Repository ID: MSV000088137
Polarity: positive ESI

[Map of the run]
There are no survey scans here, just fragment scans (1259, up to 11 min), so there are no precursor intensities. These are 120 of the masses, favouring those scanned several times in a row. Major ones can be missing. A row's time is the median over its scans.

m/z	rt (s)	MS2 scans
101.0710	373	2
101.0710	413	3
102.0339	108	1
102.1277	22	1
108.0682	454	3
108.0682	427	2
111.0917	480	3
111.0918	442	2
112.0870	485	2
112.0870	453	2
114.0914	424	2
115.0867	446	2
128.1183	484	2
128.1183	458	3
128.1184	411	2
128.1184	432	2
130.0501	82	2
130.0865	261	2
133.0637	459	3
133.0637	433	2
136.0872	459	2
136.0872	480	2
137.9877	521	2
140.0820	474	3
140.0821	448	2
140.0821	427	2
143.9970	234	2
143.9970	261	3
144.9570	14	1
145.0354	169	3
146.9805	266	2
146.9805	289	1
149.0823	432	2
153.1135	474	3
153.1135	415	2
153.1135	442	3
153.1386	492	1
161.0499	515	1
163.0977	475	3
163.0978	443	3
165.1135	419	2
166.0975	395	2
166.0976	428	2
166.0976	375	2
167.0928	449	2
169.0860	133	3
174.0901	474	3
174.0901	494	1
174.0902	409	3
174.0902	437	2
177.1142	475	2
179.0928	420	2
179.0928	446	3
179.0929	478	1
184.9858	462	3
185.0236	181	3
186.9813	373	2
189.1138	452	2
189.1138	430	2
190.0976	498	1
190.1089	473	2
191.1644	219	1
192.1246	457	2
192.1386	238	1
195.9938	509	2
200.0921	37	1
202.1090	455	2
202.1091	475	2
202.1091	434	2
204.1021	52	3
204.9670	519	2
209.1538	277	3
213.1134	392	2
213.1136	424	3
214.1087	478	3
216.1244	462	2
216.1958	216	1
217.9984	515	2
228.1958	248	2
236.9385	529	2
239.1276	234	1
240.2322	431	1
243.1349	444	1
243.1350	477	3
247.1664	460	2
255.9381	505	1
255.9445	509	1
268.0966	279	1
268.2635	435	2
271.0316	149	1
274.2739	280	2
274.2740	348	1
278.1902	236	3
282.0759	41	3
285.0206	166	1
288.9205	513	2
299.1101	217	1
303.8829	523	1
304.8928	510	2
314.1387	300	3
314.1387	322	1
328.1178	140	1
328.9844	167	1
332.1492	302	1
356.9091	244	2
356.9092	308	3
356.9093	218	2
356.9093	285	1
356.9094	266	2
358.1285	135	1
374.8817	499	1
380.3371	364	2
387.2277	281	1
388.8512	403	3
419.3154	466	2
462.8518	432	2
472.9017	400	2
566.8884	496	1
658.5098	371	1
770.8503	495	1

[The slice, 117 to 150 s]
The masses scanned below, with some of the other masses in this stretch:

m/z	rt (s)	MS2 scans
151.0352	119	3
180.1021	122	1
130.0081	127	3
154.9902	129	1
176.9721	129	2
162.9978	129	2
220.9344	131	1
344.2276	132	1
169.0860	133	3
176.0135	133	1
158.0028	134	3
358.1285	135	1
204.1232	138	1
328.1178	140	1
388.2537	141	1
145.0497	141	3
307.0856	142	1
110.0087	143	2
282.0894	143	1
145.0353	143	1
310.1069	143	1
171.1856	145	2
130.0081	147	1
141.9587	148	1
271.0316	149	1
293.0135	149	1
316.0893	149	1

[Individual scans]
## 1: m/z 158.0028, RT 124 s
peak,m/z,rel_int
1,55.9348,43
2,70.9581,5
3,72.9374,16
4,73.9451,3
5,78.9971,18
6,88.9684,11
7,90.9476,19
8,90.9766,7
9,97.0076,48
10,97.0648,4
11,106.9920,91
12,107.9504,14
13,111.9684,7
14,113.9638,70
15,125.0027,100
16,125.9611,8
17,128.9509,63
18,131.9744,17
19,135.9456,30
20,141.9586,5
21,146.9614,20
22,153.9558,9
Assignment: Reads as iron adduct ion (FeC5H10O2+). A better scan would help confirm this.

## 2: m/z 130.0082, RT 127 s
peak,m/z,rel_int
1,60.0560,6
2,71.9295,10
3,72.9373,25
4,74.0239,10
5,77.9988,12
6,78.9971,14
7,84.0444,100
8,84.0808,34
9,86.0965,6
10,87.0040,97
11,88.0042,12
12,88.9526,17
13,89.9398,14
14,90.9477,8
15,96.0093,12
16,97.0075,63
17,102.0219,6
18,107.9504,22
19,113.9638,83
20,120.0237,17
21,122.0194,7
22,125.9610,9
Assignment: Formula: undetermined. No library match.

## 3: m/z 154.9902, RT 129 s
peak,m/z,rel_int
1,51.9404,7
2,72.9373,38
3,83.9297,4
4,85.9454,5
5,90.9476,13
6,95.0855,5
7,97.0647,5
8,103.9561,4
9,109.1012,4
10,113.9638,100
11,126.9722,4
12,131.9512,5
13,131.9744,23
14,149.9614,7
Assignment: Reads as inorganic or metal-containing ion.

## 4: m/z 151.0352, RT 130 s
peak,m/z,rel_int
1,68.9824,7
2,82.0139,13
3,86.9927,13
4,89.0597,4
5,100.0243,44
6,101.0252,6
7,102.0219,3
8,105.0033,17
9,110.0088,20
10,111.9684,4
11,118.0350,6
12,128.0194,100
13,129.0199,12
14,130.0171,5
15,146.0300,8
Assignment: Reads as magnesium adduct ion (MgC5H7N2O2+).

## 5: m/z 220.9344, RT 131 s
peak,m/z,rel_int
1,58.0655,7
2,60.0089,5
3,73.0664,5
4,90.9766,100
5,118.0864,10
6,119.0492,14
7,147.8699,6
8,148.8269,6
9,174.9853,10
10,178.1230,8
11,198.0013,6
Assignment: Reads as inorganic or metal-containing ion. A better scan would help confirm this.

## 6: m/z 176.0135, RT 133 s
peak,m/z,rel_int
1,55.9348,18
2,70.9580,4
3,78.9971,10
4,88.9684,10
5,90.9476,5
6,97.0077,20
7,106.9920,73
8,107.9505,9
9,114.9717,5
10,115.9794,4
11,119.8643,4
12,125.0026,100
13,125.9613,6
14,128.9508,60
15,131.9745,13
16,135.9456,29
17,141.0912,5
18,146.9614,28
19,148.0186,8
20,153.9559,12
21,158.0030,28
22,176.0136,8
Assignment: Reads as inorganic or metal-containing ion. A better scan would help confirm this.

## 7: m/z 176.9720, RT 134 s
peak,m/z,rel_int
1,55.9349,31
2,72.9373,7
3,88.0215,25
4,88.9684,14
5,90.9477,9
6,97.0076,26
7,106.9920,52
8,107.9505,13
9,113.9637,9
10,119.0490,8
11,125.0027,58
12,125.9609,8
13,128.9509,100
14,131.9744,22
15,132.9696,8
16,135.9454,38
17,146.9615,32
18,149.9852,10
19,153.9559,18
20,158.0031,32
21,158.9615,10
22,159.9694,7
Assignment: Reads as inorganic or metal-containing ion.

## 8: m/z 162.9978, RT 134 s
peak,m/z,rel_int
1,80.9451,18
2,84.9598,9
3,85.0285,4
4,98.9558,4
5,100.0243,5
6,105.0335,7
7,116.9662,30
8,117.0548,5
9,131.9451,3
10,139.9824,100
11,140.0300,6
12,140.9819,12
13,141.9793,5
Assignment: Reads as inorganic or metal-containing ion.

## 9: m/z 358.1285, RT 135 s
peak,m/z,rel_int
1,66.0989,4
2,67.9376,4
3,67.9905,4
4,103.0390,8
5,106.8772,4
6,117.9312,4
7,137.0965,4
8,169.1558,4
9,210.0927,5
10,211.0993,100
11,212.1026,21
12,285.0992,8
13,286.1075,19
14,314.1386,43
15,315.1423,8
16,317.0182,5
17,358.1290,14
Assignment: Precursor loses CO2 to 314.1386. Fragments with one fitting formula: 103.0390 C4H7O3+. Formula: undetermined. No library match.

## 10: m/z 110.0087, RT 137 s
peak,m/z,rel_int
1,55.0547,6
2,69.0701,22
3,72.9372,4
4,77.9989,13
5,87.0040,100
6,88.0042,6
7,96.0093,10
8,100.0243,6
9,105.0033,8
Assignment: Reads as magnesium adduct ion (MgC3H4NO2+). A better scan would help confirm this.

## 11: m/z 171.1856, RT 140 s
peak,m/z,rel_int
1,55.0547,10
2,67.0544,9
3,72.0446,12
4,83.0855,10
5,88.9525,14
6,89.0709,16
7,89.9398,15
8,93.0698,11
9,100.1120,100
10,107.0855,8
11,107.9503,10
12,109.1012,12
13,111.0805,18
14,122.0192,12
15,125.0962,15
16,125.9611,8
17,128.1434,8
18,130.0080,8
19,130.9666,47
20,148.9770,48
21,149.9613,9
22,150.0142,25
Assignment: C10H23N2+; most likely C10H22N2 as [M+H]+. No structure assigned. Much of the strong signal is not assigned to this ion.

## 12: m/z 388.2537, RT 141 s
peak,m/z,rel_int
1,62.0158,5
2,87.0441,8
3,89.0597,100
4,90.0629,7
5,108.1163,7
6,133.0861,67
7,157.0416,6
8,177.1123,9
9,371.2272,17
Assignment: Likely Octaethylene glycol, OCCOCCOCCOCCOCCOCCOCCOCCO (C16H34O9, [M+NH4]+). Likely class: Organooxygen compounds.
Peaks: m/z 371.2272 C16H35O9+; m/z 177.1123 C8H17O4+; m/z 133.0861 C6H13O3+; m/z 89.0597 C4H9O2+; m/z 87.0441 C4H7O2+
Possible structures for C16H34O9 [M+NH4]+ (probability): 0.89 Octaethylene glycol, OCCOCCOCCOCCOCCOCCOCCOCCO; 0.11 something else

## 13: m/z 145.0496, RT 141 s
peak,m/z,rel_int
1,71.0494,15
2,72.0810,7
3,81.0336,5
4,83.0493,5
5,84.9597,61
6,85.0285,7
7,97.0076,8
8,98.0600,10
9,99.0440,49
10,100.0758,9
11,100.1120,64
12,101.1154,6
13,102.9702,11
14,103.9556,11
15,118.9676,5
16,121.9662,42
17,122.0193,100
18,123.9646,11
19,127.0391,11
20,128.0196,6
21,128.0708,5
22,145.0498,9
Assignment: Ion formula C6H9O4+; adduct and structure open. Much of the strong signal is not assigned to this ion.

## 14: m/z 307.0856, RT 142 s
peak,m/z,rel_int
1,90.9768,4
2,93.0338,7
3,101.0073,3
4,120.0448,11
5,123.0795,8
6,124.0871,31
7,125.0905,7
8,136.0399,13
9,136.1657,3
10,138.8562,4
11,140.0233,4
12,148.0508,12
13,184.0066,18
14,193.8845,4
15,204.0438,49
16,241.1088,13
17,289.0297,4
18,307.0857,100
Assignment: Likely Cc1cc(C)nc(NS(=O)(=O)c2ccc(NC=O)cc2)n1 (C13H14N4O3S, [M+H]+). Likely class: Benzene and substituted derivatives.
Peaks: m/z 307.0857 C13H15N4O3S+ precursor; m/z 241.1088 C13H13N4O+; m/z 204.0438 C6H10N3O3S+; m/z 184.0066 C7H6NO3S+; m/z 148.0508 C7H6N3O+; m/z 136.0399 C7H6NO2+; m/z 124.0871 C6H10N3+; m/z 123.0795 C6H9N3+•; m/z 120.0448 C7H6NO+; m/z 93.0338 C6H5O+
Possible structures for C13H14N4O3S [M+H]+ (probability): 0.71 Cc1cc(C)nc(NS(=O)(=O)c2ccc(NC=O)cc2)n1; 0.29 something else

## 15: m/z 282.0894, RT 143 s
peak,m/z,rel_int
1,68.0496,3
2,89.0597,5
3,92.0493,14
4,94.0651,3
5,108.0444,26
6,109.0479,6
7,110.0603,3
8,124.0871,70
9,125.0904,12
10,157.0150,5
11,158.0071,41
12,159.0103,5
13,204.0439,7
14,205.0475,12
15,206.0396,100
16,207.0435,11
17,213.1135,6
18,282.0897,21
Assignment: Fragments with one fitting formula: 124.0871 C6H10N3+, 108.0444 C6H6NO+, 92.0493 C6H6N+. Formula: undetermined. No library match.

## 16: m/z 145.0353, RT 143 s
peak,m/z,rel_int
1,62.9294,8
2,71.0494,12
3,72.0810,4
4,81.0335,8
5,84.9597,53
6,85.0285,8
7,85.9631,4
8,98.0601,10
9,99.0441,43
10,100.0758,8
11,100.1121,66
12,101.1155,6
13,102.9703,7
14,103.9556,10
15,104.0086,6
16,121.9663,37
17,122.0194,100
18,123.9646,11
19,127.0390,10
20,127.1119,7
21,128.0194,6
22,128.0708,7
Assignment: Fragments with one fitting formula: 99.0441 C5H7O2+, 85.0285 C4H5O2+, 81.0335 C5H5O+, 71.0494 C4H7O+. Formula: undetermined. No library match.

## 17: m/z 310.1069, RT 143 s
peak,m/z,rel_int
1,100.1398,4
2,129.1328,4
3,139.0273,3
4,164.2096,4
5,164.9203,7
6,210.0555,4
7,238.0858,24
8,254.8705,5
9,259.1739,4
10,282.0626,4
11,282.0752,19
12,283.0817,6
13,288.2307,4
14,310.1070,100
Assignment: C18H16NO4+; most likely C18H15NO4 as [M+H]+. No structure assigned. A better scan would help confirm this.
Peaks: m/z 310.1070 C18H16NO4+ precursor; m/z 282.0752 C16H12NO4+; m/z 238.0858 C15H12NO2+; m/z 210.0555 C13H8NO2+; m/z 139.0273 C6H5NO3+•
Possible structures for C18H15NO4 [M+H]+ (probability): 0.28 ethyl 4-(1,3-dioxo-4H-isoquinolin-2-yl)benzoate, CCOC(=O)c1ccc(N2C(=O)Cc3ccccc3C2=O)cc1; 0.72 something else

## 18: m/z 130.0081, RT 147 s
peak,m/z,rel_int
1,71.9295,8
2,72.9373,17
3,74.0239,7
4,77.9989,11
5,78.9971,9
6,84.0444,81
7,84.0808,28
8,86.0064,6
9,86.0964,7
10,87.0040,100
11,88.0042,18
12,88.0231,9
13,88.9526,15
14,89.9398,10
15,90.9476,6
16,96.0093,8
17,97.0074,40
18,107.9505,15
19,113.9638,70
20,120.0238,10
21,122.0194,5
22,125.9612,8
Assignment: Formula: undetermined. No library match.

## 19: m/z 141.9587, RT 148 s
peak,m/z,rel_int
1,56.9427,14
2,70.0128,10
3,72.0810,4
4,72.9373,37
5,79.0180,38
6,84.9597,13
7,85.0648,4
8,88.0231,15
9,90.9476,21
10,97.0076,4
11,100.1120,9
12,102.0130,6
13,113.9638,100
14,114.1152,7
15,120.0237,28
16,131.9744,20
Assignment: Reads as iron adduct ion (FeC3H4NO2+).

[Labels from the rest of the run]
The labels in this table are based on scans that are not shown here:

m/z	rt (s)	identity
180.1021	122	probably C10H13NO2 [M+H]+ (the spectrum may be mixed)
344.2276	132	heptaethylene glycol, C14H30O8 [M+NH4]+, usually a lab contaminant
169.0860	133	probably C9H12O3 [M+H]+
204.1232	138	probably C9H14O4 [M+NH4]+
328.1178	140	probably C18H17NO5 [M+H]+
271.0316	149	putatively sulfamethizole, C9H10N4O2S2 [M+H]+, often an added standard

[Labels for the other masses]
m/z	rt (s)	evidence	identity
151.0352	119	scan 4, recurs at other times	probably a magnesium adduct ion (perhaps background, or a peak's tail)
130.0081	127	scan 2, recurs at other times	not assigned (perhaps background, or a peak's tail)
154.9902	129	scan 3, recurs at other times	probably an inorganic or metal-containing ion (perhaps background, or a peak's tail)
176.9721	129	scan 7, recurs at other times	probably an inorganic or metal-containing ion (perhaps background, or a peak's tail)
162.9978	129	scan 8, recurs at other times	probably an inorganic or metal-containing ion (perhaps background, or a peak's tail)
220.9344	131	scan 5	probably an inorganic or metal-containing ion
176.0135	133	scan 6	probably an inorganic or metal-containing ion
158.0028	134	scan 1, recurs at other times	probably an iron adduct ion (perhaps background, or a peak's tail)
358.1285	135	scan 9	not assigned
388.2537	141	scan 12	likely Octaethylene glycol, C16H34O9 [M+NH4]+, usually a lab contaminant
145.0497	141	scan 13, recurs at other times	probably C6H9O4+ (the spectrum may be mixed) (perhaps background, or a peak's tail)
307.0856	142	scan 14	likely Cc1cc(C)nc(NS(=O)(=O)c2ccc(NC=O)cc2)n1, C13H14N4O3S [M+H]+
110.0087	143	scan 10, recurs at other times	probably a magnesium adduct ion (perhaps background, or a peak's tail)
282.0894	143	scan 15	not assigned
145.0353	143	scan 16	not assigned
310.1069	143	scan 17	probably C18H15NO4 [M+H]+
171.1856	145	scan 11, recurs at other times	probably C10H22N2 [M+H]+ (the spectrum may be mixed) (perhaps background, or a peak's tail)
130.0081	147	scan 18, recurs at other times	not assigned (perhaps background, or a peak's tail)
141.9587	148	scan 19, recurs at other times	probably an iron adduct ion (perhaps background, or a peak's tail)
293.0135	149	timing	probably [M+Na]+ of the molecule that gives 271.0316 (putatively sulfamethizole), often an added standard
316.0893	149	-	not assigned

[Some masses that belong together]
- At 149 s, 2 masses probably come from one molecule, putatively sulfamethizole (C9H10N4O2S2), often an added standard: 271.0316 [M+H]+ and 293.0135 [M+Na]+.